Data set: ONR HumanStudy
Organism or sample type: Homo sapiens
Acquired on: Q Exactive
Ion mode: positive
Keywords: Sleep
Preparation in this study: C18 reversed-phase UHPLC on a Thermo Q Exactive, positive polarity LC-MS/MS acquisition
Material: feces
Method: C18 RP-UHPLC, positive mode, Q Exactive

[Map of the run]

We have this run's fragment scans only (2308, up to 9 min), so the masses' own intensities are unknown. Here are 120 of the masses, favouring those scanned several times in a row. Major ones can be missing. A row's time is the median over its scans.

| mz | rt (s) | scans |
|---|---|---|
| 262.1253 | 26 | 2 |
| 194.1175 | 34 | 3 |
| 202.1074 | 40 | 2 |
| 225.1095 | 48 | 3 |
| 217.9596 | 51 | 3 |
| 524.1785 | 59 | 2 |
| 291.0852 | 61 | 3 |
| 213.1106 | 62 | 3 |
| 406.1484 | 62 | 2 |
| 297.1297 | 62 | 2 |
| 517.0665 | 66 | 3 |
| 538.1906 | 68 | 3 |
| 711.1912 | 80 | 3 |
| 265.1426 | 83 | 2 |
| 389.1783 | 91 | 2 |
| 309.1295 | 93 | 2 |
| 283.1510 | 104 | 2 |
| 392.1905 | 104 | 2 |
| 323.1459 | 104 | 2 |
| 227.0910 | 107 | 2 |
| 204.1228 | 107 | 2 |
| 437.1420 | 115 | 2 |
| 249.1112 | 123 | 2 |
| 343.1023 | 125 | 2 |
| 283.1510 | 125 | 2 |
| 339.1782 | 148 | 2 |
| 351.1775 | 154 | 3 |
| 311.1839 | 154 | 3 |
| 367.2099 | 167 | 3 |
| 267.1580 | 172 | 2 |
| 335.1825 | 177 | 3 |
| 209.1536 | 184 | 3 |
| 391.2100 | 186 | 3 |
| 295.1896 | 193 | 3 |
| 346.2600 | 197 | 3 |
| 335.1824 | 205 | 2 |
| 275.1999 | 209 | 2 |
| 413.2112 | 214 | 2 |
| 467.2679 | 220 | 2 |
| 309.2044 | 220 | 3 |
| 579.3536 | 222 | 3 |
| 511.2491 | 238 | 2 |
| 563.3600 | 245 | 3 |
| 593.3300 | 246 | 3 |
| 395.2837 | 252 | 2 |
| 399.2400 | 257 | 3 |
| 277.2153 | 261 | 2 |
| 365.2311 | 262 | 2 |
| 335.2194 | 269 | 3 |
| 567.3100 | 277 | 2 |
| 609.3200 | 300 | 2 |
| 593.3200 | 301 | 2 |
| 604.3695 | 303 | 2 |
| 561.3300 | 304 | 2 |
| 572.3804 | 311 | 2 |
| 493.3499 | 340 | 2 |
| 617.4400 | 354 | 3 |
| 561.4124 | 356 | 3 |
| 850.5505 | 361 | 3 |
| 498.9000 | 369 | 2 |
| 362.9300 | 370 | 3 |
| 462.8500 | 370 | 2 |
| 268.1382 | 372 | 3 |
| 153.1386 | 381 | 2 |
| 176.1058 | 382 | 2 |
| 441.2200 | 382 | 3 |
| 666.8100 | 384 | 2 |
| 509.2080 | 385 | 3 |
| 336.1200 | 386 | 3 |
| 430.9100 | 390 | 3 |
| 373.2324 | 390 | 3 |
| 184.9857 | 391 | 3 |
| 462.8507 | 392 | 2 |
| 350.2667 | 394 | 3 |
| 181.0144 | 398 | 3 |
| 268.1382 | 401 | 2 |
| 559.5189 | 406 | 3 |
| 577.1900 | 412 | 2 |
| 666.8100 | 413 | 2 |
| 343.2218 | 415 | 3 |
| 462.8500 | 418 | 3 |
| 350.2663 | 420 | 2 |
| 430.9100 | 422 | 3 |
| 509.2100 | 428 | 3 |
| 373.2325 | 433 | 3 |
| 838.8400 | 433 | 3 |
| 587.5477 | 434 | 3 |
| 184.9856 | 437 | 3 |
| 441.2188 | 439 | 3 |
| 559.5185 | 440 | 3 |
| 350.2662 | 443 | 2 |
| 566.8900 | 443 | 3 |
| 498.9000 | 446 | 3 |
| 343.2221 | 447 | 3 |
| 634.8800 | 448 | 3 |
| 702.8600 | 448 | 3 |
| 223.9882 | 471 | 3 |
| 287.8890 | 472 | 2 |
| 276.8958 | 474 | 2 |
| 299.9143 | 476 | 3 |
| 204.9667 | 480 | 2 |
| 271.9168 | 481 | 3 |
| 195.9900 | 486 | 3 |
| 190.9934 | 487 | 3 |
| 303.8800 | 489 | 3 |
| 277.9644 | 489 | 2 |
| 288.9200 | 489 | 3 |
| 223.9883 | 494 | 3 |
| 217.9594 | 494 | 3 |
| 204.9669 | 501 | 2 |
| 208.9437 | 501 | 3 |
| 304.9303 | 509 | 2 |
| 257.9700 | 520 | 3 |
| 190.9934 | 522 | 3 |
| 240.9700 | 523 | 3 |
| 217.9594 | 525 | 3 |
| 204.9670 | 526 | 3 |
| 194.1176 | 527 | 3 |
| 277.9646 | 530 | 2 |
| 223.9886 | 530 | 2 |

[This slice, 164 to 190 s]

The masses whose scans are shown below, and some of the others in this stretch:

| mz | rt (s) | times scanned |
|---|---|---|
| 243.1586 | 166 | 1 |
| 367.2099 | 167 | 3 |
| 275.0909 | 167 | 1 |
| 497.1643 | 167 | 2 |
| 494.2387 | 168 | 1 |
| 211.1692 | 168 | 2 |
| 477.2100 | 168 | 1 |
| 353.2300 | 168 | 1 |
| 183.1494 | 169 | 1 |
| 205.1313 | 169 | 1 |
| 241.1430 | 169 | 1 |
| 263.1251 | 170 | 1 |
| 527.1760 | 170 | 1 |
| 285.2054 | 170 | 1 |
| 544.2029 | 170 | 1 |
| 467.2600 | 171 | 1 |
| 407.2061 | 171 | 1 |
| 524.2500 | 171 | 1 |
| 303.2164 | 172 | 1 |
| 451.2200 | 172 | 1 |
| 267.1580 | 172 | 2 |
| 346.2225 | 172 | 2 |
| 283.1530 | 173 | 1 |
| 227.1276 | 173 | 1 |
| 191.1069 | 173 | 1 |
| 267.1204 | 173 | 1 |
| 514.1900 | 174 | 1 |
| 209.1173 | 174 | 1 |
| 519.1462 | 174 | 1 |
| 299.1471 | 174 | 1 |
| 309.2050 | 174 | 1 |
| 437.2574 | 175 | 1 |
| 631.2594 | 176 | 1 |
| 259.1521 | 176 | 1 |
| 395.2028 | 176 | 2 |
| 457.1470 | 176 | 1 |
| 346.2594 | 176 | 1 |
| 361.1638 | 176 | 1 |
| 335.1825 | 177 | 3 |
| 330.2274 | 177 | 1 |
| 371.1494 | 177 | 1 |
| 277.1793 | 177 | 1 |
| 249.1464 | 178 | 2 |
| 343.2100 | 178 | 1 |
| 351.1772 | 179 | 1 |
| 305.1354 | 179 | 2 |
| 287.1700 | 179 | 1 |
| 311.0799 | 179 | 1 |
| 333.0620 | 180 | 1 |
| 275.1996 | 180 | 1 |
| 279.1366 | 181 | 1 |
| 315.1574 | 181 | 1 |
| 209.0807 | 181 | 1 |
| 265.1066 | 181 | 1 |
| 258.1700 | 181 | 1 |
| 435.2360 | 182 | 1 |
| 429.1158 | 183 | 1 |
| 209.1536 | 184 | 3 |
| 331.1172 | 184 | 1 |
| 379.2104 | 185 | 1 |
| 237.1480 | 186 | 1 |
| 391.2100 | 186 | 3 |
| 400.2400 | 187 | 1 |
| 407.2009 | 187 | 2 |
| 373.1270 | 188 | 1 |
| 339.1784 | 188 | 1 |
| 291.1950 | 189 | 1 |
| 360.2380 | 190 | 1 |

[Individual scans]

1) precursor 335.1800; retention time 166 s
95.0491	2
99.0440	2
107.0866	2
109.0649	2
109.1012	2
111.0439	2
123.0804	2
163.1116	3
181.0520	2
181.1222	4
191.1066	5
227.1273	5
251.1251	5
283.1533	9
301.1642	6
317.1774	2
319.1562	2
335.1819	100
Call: C17H28NaO5+; most likely C17H28O5 as [M+Na]+. No structure assigned. A better scan would help confirm this. Confidence 0.70.
Fragment ions:
m/z 335.1819 C17H28NaO5+ precursor
m/z 251.1251 C12H20NaO4+
m/z 227.1273 C12H19O4+
m/z 191.1066 C12H15O2+
m/z 181.1222 C11H17O2+
m/z 163.1116 C11H15O+
m/z 111.0439 C6H7O2+
m/z 109.1012 C8H13+
m/z 109.0649 C7H9O+
m/z 107.0866 C8H11+
m/z 99.0440 C5H7O2+
m/z 95.0491 C6H7O+

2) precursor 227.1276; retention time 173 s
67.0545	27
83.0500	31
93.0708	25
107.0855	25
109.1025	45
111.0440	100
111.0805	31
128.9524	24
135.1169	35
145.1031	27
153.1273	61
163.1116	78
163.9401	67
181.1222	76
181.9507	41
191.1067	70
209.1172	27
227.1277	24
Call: C12H19O4+; most likely C12H18O4 as [M+H]+. No structure assigned. Confidence 0.80.
Fragment ions:
m/z 227.1277 C12H19O4+ precursor
m/z 209.1172 C12H17O3+
m/z 191.1067 C12H15O2+
m/z 181.1222 C11H17O2+
m/z 163.1116 C11H15O+
m/z 153.1273 C10H17O+
m/z 135.1169 C10H15+
m/z 111.0805 C7H11O+
m/z 111.0440 C6H7O2+
m/z 107.0855 C8H11+
m/z 93.0708 C7H9+
m/z 83.0500 C5H7O+
m/z 67.0545 C5H7+

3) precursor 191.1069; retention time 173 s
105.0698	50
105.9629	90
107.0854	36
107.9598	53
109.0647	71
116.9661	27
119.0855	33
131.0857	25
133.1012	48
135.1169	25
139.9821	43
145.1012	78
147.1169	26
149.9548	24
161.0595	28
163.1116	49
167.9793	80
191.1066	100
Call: Appears at about the same time as scan 2, and the two masses fit one molecule, C12H18O4, as [M+H]+ there and [M+H-2H2O]+ here. So this ion is probably C12H15O2+.
Fragment ions:
m/z 191.1066 C12H15O2+ precursor
m/z 163.1116 C11H15O+
m/z 161.0595 C10H9O2+
m/z 147.1169 C11H15+
m/z 145.1012 C11H13+
m/z 135.1169 C10H15+
m/z 133.1012 C10H13+
m/z 131.0857 C10H11+
m/z 119.0855 C9H11+
m/z 109.0647 C7H9O+
m/z 107.0854 C8H11+
m/z 105.0698 C8H9+

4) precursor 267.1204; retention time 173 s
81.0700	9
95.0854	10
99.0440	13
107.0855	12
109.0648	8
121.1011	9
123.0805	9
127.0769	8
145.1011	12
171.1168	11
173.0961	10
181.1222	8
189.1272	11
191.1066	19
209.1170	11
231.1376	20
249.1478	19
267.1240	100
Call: Small ions: 121.1011 C9H13+, 107.0855 C8H11+, 95.0854 C7H11+, 81.0700 C6H9+.

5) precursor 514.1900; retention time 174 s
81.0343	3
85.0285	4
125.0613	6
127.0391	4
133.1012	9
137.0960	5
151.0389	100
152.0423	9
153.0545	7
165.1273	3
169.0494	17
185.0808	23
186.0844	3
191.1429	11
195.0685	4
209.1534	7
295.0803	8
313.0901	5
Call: [M+NH4]+ of C23H28O12; a weak lead is COc1cc(C(=O)OCC2OC(Oc3cc(OC)c(OC)c(OC)c3)C(O)C(O)C2O)ccc1O or something close to it. Confidence 0.51. Likely class: Tannins.
Ranked candidates for C23H28O12 [M+NH4]+:
0.11 COc1cc(C(=O)OCC2OC(Oc3cc(OC)c(OC)c(OC)c3)C(O)C(O)C2O)ccc1O
0.89 something else
Fragment ions:
m/z 313.0901 C14H17O8+
m/z 295.0803 C14H15O7+
m/z 209.1534 C13H21O2+
m/z 191.1429 C13H19O+
m/z 185.0808 C9H13O4+
m/z 169.0494 C8H9O4+
m/z 153.0545 C8H9O3+
m/z 151.0389 C8H7O3+
m/z 137.0960 C9H13O+
m/z 133.1012 C10H13+
m/z 127.0391 C6H7O3+
m/z 85.0285 C4H5O2+

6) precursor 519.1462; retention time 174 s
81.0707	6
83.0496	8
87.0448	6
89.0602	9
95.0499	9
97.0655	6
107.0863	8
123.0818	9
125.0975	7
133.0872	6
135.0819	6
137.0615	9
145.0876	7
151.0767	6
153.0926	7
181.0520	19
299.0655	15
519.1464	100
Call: Comes out with scan 5, and together they fit one molecule, C23H28O12, as [M+NH4]+ there and [M+Na]+ here. So this ion is probably C23H28NaO12+.

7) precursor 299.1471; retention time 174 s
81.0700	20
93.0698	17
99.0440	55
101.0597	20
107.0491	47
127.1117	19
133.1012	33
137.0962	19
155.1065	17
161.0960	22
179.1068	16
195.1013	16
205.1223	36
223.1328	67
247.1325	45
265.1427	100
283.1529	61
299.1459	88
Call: Small ions: 133.1012 C10H13+, 93.0698 C7H9+, 81.0700 C6H9+. Tentative formulas, best first: C15H23O6+, score 0.39.

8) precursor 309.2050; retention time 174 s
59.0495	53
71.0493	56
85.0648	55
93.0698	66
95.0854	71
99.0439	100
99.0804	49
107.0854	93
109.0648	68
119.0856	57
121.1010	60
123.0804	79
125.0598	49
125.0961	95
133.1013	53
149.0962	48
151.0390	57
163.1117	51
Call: Ion formula C18H29O4+; adduct and structure open. Confidence 1.00.
Fragment ions:
m/z 163.1117 C11H15O+
m/z 151.0390 C8H7O3+
m/z 149.0962 C10H13O+
m/z 133.1013 C10H13+
m/z 125.0598 C7H9O2+
m/z 121.1010 C9H13+
m/z 119.0856 C9H11+
m/z 109.0648 C7H9O+
m/z 107.0854 C8H11+
m/z 99.0804 C6H11O+
m/z 99.0439 C5H7O2+
m/z 95.0854 C7H11+
m/z 93.0698 C7H9+
m/z 85.0648 C5H9O+
m/z 71.0493 C4H7O+
m/z 59.0495 C3H7O+

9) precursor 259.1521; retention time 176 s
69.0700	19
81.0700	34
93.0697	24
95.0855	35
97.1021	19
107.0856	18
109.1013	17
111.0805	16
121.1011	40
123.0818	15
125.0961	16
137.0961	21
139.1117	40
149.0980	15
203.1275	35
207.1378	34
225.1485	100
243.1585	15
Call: C13H23O5+; most likely C13H22O5 as [M+H]+. No structure assigned. A better scan would help confirm this. Confidence 0.84.
Fragment ions:
m/z 203.1275 C10H19O4+
m/z 139.1117 C9H15O+
m/z 137.0961 C9H13O+
m/z 121.1011 C9H13+
m/z 111.0805 C7H11O+
m/z 109.1013 C8H13+
m/z 107.0856 C8H11+
m/z 97.1021 C7H13+
m/z 95.0855 C7H11+
m/z 93.0697 C7H9+
m/z 81.0700 C6H9+
m/z 69.0700 C5H9+

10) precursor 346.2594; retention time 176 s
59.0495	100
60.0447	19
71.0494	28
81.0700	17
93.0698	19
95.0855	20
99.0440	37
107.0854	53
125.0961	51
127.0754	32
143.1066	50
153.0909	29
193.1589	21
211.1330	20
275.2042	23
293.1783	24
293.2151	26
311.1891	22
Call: C18H36NO5+; most likely C18H32O5 as [M+NH4]+. No structure assigned. Confidence 0.95.
Fragment ions:
m/z 153.0909 C9H13O2+
m/z 143.1066 C8H15O2+
m/z 127.0754 C7H11O2+
m/z 107.0854 C8H11+
m/z 99.0440 C5H7O2+
m/z 95.0855 C7H11+
m/z 93.0698 C7H9+
m/z 81.0700 C6H9+
m/z 71.0494 C4H7O+
m/z 59.0495 C3H7O+

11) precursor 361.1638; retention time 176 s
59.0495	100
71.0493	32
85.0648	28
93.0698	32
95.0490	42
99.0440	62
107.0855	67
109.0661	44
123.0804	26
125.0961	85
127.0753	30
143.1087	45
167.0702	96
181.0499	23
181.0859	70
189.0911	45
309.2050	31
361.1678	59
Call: The ion at 181.0859 would be the monomer if this is a proton-bound dimer. Tentative formulas, best first: C20H25O6+, score 0.51. Under C20H25O6+: peaks explained: 189.0911 C12H13O2+, 181.0859 C10H13O3+, 181.0499 C9H9O4+, 167.0702 C9H11O3+, 127.0753 C7H11O2+, 107.0855 C8H11+, 99.0440 C5H7O2+, 95.0490 C6H7O+, 93.0698 C7H9+, 85.0648 C5H9O+, 71.0493 C4H7O+, 59.0495 C3H7O+.

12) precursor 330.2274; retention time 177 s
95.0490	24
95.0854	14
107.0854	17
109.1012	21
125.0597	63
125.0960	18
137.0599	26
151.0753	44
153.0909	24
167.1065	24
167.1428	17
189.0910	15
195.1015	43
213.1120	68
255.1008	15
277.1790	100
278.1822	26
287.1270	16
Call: Comes out with scan 1, and the two masses fit one molecule, C17H28O5, as [M+Na]+ there and [M+NH4]+ here. That would make the ion C17H32NO5+.
Fragment ions:
m/z 277.1790 C17H25O3+
m/z 213.1120 C11H17O4+
m/z 167.1428 C11H19O+
m/z 167.1065 C10H15O2+
m/z 153.0909 C9H13O2+
m/z 151.0753 C9H11O2+
m/z 137.0599 C8H9O2+
m/z 125.0597 C7H9O2+
m/z 109.1012 C8H13+
m/z 107.0854 C8H11+
m/z 95.0854 C7H11+
m/z 95.0490 C6H7O+

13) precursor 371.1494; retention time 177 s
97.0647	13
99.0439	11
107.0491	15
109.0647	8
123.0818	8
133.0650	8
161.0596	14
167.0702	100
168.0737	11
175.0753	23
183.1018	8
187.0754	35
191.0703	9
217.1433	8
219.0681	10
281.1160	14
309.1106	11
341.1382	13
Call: Best ion formula, uncertain: C21H23O6+. Confidence 0.88.
Ranked candidates for C21H24O7 [M+H-H2O]+:
0.20 Simulanol, COc1cc(C2Oc3c(OC)cc(C=CCO)cc3C2CO)cc(OC)c1O
0.80 something else
Fragment ions:
m/z 341.1382 C20H21O5+
m/z 309.1106 C19H17O4+
m/z 281.1160 C18H17O3+
m/z 191.0703 C11H11O3+
m/z 187.0754 C12H11O2+
m/z 183.1018 C10H15O3+
m/z 175.0753 C11H11O2+
m/z 167.0702 C9H11O3+
m/z 161.0596 C10H9O2+
m/z 133.0650 C9H9O+
m/z 109.0647 C7H9O+
m/z 107.0491 C7H7O+
m/z 99.0439 C5H7O2+
m/z 97.0647 C6H9O+

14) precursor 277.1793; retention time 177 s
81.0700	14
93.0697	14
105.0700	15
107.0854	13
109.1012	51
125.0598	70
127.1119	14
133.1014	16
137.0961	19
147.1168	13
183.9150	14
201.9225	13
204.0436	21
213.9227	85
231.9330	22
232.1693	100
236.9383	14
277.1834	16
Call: Small ions: 147.1168 C11H15+, 133.1014 C10H13+, 109.1012 C8H13+, 107.0854 C8H11+, 105.0700 C8H9+, 93.0697 C7H9+, 81.0700 C6H9+.

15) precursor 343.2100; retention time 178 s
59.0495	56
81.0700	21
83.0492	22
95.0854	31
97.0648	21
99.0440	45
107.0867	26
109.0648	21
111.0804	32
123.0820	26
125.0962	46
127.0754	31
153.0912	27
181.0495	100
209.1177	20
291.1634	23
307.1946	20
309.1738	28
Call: C18H31O6+; most likely C18H30O6 as [M+H]+. No structure assigned. Confidence 0.79.
Fragment ions:
m/z 209.1177 C12H17O3+
m/z 181.0495 C9H9O4+
m/z 153.0912 C9H13O2+
m/z 127.0754 C7H11O2+
m/z 111.0804 C7H11O+
m/z 109.0648 C7H9O+
m/z 99.0440 C5H7O2+
m/z 97.0648 C6H9O+
m/z 95.0854 C7H11+
m/z 83.0492 C5H7O+
m/z 81.0700 C6H9+
m/z 59.0495 C3H7O+

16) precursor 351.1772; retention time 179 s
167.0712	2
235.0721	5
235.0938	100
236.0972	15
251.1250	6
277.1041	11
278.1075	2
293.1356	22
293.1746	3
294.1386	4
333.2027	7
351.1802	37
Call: C17H28NaO6+; most likely C17H28O6 as [M+Na]+. No structure assigned. Confidence 0.88.
Fragment ions:
m/z 351.1802 C17H28NaO6+ precursor
m/z 293.1356 C14H22NaO5+
m/z 277.1041 C13H18NaO5+
m/z 251.1250 C12H20NaO4+
m/z 235.0938 C11H16NaO4+

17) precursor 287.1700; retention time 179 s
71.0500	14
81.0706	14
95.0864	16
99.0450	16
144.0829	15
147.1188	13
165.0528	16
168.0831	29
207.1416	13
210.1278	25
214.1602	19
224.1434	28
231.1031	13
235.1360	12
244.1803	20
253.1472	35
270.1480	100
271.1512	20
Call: Small ions: 99.0450 C5H7O2+, 95.0864 C7H11+, 81.0706 C6H9+, 71.0500 C4H7O+.

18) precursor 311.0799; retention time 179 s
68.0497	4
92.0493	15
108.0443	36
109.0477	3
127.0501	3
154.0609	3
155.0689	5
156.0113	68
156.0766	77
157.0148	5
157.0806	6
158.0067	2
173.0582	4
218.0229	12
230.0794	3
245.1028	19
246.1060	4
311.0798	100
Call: Neutral formula C12H14N4O4S ([M+H]+); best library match Sulfadimethoxine, SMILES COc1cc(NS(=O)(=O)c2ccc(N)cc2)nc(OC)n1. Alternative with the same formula: Sulfadoxine (COc1ncnc(NS(=O)(=O)c2ccc(N)cc2)c1OC). Belongs to Benzenoids > Benzene and substituted derivatives.
Fragment ions:
m/z 311.0798 C12H15N4O4S+ precursor
m/z 245.1028 C12H13N4O2+
m/z 218.0229 C6H8N3O4S+
m/z 156.0766 C6H10N3O2+
m/z 156.0113 C6H6NO2S+
m/z 154.0609 C6H8N3O2+
m/z 127.0501 C5H7N2O2+
m/z 108.0443 C6H6NO+
m/z 92.0493 C6H6N+

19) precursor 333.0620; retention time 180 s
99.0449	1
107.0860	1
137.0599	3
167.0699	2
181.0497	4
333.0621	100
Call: Comes out with scan 18, and the two masses fit one molecule, C12H14N4O4S, as [M+H]+ there and [M+Na]+ here. [M+Na]+ of C12H14N4O4S, probably Sulfadimethoxine, COc1cc(NS(=O)(=O)c2ccc(N)cc2)nc(OC)n1. Confidence 0.74. Likely class: Benzene and substituted derivatives. This ion alone may not settle the call.
Fragment ions:
m/z 333.0621 C12H14N4NaO4S+ precursor
m/z 167.0699 C9H11O3+
m/z 137.0599 C8H9O2+
m/z 107.0860 C8H11+
m/z 99.0449 C5H7O2+

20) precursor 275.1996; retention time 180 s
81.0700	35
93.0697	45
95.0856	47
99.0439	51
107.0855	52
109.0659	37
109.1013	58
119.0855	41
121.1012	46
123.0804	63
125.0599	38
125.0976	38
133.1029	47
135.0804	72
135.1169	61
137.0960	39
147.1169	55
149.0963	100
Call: Ion formula C18H27O2+; adduct and structure open. Confidence 1.00.
Fragment ions:
m/z 149.0963 C10H13O+
m/z 147.1169 C11H15+
m/z 137.0960 C9H13O+
m/z 135.1169 C10H15+
m/z 135.0804 C9H11O+
m/z 125.0599 C7H9O2+
m/z 121.1012 C9H13+
m/z 119.0855 C9H11+
m/z 109.1013 C8H13+
m/z 109.0659 C7H9O+
m/z 107.0855 C8H11+
m/z 99.0439 C5H7O2+
m/z 95.0856 C7H11+
m/z 93.0697 C7H9+
m/z 81.0700 C6H9+

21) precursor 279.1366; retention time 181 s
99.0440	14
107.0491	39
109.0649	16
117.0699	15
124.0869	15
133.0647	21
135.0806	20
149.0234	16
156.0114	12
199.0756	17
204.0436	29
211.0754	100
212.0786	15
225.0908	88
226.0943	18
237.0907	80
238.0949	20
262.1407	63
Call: Losses from the precursor: C3H6 to 237.0907, C5H8 to 211.0754. Small ions: 117.0699 C9H9+. Tentative formulas, best first: C11H23N2O4S+, score 0.25; C19H19O2+, score 0.12.

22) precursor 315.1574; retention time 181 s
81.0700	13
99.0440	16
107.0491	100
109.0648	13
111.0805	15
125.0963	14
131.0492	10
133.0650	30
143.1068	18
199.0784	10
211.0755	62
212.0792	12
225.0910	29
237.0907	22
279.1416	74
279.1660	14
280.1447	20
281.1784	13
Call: [M+H]+ of C19H22O4; a weak lead is Oc1ccc2cc1Oc1ccc(cc1)CCC(O)CC(O)CC2 or something close to it. Confidence 0.50.
Ranked candidates for C19H22O4 [M+H]+:
0.19 Oc1ccc2cc1Oc1ccc(cc1)CCC(O)CC(O)CC2
0.03 Oc1ccc2cc1Oc1ccc(cc1)C(O)CC(O)CCCC2
0.78 something else
Fragment ions:
m/z 237.0907 C16H13O2+
m/z 225.0910 C15H13O2+
m/z 211.0755 C14H11O2+
m/z 143.1068 C8H15O2+
m/z 133.0650 C9H9O+
m/z 131.0492 C9H7O+
m/z 111.0805 C7H11O+
m/z 109.0648 C7H9O+
m/z 107.0491 C7H7O+
m/z 99.0440 C5H7O2+
m/z 81.0700 C6H9+

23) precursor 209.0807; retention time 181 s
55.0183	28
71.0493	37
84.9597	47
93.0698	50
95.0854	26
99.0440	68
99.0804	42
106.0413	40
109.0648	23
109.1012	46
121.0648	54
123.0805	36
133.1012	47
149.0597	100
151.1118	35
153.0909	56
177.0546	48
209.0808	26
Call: Ion formula C11H13O4+; adduct and structure open. Confidence 1.00.
Fragment ions:
m/z 209.0808 C11H13O4+ precursor
m/z 177.0546 C10H9O3+
m/z 153.0909 C9H13O2+
m/z 149.0597 C9H9O2+
m/z 121.0648 C8H9O+
m/z 109.1012 C8H13+
m/z 109.0648 C7H9O+
m/z 106.0413 C7H6O+•
m/z 99.0440 C5H7O2+
m/z 95.0854 C7H11+
m/z 93.0698 C7H9+
m/z 71.0493 C4H7O+
m/z 55.0183 C3H3O+

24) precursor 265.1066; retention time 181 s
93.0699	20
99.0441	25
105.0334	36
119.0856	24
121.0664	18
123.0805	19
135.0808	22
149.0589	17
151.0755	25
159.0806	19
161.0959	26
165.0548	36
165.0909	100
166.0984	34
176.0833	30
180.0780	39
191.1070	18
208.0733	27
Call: C14H17O5+; most likely C14H16O5 as [M+H]+. No structure assigned. Confidence 0.74.
Fragment ions:
m/z 208.0733 C11H12O4+•
m/z 191.1070 C12H15O2+
m/z 180.0780 C10H12O3+•
m/z 176.0833 C11H12O2+•
m/z 166.0984 C10H14O2+•
m/z 165.0909 C10H13O2+
m/z 165.0548 C9H9O3+
m/z 161.0959 C11H13O+
m/z 159.0806 C11H11O+
m/z 151.0755 C9H11O2+
m/z 149.0589 C9H9O2+
m/z 135.0808 C9H11O+
m/z 119.0856 C9H11+
m/z 105.0334 C7H5O+
m/z 99.0441 C5H7O2+
m/z 93.0699 C7H9+

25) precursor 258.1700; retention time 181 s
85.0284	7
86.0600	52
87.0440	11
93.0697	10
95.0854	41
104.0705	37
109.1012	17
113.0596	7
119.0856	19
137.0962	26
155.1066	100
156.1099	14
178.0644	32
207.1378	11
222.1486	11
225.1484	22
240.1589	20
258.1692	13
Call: C13H24NO4+; most likely C13H23NO4 as [M+H]+. No structure assigned. Confidence 0.87.
Fragment ions:
m/z 258.1692 C13H24NO4+ precursor
m/z 240.1589 C13H22NO3+
m/z 222.1486 C13H20NO2+
m/z 155.1066 C9H15O2+
m/z 137.0962 C9H13O+
m/z 119.0856 C9H11+
m/z 113.0596 C6H9O2+
m/z 109.1012 C8H13+
m/z 104.0705 C4H10NO2+
m/z 95.0854 C7H11+
m/z 93.0697 C7H9+
m/z 87.0440 C4H7O2+
m/z 86.0600 C4H8NO+
m/z 85.0284 C4H5O2+

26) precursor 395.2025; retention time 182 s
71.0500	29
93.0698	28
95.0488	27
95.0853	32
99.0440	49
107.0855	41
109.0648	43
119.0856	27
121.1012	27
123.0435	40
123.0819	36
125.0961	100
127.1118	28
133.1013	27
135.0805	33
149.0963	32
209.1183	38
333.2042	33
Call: Small ions: 133.1013 C10H13+, 121.1012 C9H13+, 119.0856 C9H11+, 107.0855 C8H11+, 95.0853 C7H11+, 93.0698 C7H9+, 71.0500 C4H7O+. Tentative formulas, best first: C16H31N2O9+, score 0.20.

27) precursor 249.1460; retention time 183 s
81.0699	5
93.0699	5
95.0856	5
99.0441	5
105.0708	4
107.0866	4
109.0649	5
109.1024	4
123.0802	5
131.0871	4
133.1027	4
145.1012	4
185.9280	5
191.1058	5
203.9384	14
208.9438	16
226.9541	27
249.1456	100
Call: Small ions: 107.0866 C8H11+, 95.0856 C7H11+, 93.0699 C7H9+, 81.0699 C6H9+.

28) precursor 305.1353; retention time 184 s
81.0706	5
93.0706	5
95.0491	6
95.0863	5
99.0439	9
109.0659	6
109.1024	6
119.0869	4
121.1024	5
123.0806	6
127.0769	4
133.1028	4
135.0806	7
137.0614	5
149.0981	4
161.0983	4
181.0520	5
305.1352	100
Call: Ion formula C15H22NaO5+; adduct and structure open. A better scan would help confirm this.

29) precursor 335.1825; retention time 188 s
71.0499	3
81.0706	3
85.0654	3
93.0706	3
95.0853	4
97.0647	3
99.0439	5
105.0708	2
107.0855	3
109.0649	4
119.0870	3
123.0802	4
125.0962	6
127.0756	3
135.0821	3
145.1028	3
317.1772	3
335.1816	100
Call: C17H28NaO5+; most likely C17H28O5 as [M+Na]+. No structure assigned. A better scan would help confirm this. Confidence 0.74.
Fragment ions:
m/z 335.1816 C17H28NaO5+ precursor
m/z 127.0756 C7H11O2+
m/z 109.0649 C7H9O+
m/z 107.0855 C8H11+
m/z 105.0708 C8H9+
m/z 99.0439 C5H7O2+
m/z 97.0647 C6H9O+
m/z 95.0853 C7H11+
m/z 93.0706 C7H9+
m/z 85.0654 C5H9O+
m/z 81.0706 C6H9+
m/z 71.0499 C4H7O+

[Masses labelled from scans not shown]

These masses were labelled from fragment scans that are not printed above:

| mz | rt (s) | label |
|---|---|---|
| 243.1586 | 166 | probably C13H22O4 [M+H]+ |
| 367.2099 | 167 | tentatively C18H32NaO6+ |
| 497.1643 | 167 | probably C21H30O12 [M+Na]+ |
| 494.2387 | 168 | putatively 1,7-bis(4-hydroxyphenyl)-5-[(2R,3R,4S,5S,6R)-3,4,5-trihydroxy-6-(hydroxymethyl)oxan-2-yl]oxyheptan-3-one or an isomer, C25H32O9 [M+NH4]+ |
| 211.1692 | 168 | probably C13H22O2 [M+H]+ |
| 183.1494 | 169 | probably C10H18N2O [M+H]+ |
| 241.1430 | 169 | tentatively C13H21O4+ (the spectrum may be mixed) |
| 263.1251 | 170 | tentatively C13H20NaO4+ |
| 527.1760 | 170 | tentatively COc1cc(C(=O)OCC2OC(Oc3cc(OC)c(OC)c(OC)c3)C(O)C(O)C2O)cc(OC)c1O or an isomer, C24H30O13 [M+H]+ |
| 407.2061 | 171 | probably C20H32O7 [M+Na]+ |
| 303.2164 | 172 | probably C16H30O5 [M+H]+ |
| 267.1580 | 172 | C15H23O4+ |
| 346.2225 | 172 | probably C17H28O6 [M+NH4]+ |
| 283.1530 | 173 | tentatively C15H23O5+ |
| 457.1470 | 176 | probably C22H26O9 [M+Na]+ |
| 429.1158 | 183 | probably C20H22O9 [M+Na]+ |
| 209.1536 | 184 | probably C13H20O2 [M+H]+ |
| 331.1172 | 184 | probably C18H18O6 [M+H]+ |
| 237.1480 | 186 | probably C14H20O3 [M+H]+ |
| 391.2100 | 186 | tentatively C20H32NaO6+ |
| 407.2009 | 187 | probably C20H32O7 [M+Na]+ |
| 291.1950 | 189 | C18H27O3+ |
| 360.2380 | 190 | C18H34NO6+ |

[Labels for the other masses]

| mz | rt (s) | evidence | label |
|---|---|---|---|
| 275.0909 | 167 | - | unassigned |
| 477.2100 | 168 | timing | probably [M+H]+ of the molecule that gives 494.2387 (C25H32O9) |
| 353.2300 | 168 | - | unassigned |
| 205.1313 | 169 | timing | probably [M+Na]+ of the molecule that gives 183.1494 (C10H18N2O) |
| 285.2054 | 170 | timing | probably [M+H-H2O]+ of the molecule that gives 303.2164 (C16H30O5) |
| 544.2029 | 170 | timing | probably [M+NH4]+ of the molecule that gives 527.1760 (C24H30O13) |
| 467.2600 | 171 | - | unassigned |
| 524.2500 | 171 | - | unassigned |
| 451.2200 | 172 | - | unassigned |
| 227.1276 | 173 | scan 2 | probably C12H18O4 [M+H]+ |
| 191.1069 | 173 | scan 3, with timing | probably [M+H-2H2O]+ of the molecule that gives 227.1276 (C12H18O4) |
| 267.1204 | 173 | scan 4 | unassigned |
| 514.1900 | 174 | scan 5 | tentatively COc1cc(C(=O)OCC2OC(Oc3cc(OC)c(OC)c(OC)c3)C(O)C(O)C2O)ccc1O or an isomer, C23H28O12 [M+NH4]+ |
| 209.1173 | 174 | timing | probably [M+H-H2O]+ of the molecule that gives 227.1276 (C12H18O4) |
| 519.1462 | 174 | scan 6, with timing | probably [M+Na]+ of the molecule that gives 514.1900 (C23H28O12) |
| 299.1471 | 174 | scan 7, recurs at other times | unassigned (perhaps background, or a peak's tail) |
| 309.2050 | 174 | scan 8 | C18H29O4+ |
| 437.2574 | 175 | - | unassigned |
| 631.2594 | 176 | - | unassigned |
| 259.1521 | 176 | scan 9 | probably C13H22O5 [M+H]+ |
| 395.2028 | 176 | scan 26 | unassigned |
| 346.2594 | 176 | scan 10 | probably C18H32O5 [M+NH4]+ |
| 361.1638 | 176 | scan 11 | unassigned |
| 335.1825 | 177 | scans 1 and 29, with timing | probably [M+Na]+ of the molecule that gives 330.2274 (C17H28O5) |
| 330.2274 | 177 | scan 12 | probably C17H28O5 [M+NH4]+ |
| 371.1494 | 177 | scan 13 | tentatively C21H23O6+ |
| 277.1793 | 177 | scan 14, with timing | probably [M+H-2H2O]+ of the molecule that gives 330.2274 (C17H28O5) |
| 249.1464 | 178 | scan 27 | unassigned |
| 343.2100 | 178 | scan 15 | probably C18H30O6 [M+H]+ |
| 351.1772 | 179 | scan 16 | probably C17H28O6 [M+Na]+ |
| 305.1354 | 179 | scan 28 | probably C15H22NaO5+ |
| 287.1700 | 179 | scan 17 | unassigned |
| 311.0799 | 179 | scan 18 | putatively Sulfadimethoxine or an isomer, C12H14N4O4S [M+H]+, often an added standard |
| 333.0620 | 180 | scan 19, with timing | probably [M+Na]+ of the molecule that gives 311.0799 (putatively Sulfadimethoxine or an isomer), often an added standard |
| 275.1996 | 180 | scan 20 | C18H27O2+ |
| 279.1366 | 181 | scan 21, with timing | probably [M+H-2H2O]+ of the molecule that gives 315.1574 (tentatively Oc1ccc2cc1Oc1ccc(cc1)CCC(O)CC(O)CC2 or an isomer) |
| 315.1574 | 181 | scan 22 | tentatively Oc1ccc2cc1Oc1ccc(cc1)CCC(O)CC(O)CC2 or an isomer, C19H22O4 [M+H]+ |
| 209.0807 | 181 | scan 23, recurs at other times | C11H13O4+ (perhaps background, or a peak's tail) |
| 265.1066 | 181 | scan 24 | probably C14H16O5 [M+H]+ |
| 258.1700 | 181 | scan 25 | probably C13H23NO4 [M+H]+ |
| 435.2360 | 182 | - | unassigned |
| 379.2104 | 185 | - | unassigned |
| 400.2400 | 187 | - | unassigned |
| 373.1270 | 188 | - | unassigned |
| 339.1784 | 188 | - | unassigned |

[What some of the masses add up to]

- At 168 s, 2 masses probably come from one molecule, putatively 1,7-bis(4-hydroxyphenyl)-5-[(2R,3R,4S,5S,6R)-3,4,5-trihydroxy-6-(hydroxymethyl)oxan-2-yl]oxyheptan-3-one or an isomer (C25H32O9): 494.2387 [M+NH4]+ and 477.2100 [M+H]+.
- At 169 s, 2 masses probably come from one molecule, C10H18N2O: 183.1494 [M+H]+ and 205.1313 [M+Na]+.
- At 170 s, 2 masses probably come from one molecule, tentatively COc1cc(C(=O)OCC2OC(Oc3cc(OC)c(OC)c(OC)c3)C(O)C(O)C2O)cc(OC)c1O or an isomer (C24H30O13): 527.1760 [M+H]+ and 544.2029 [M+NH4]+.
- At 172 s, 2 masses probably come from one molecule, C16H30O5: 303.2164 [M+H]+ and 285.2054 [M+H-H2O]+.
- At 173 s, 3 masses probably come from one molecule, C12H18O4: 227.1276 [M+H]+, 209.1173 [M+H-H2O]+ and 191.1069 [M+H-2H2O]+.
- At 174 s, 2 masses probably come from one molecule, tentatively COc1cc(C(=O)OCC2OC(Oc3cc(OC)c(OC)c(OC)c3)C(O)C(O)C2O)ccc1O or an isomer (C23H28O12): 514.1900 [M+NH4]+ and 519.1462 [M+Na]+.
- At 177 s, 3 masses probably come from one molecule, C17H28O5: 330.2274 [M+NH4]+, 335.1825 [M+Na]+ and 277.1793 [M+H-2H2O]+.
- At 179 s, 2 masses probably come from one molecule, putatively Sulfadimethoxine or an isomer (C12H14N4O4S), often an added standard: 311.0799 [M+H]+ and 333.0620 [M+Na]+.
- At 181 s, 2 masses probably come from one molecule, tentatively Oc1ccc2cc1Oc1ccc(cc1)CCC(O)CC(O)CC2 or an isomer (C19H22O4): 315.1574 [M+H]+ and 279.1366 [M+H-2H2O]+.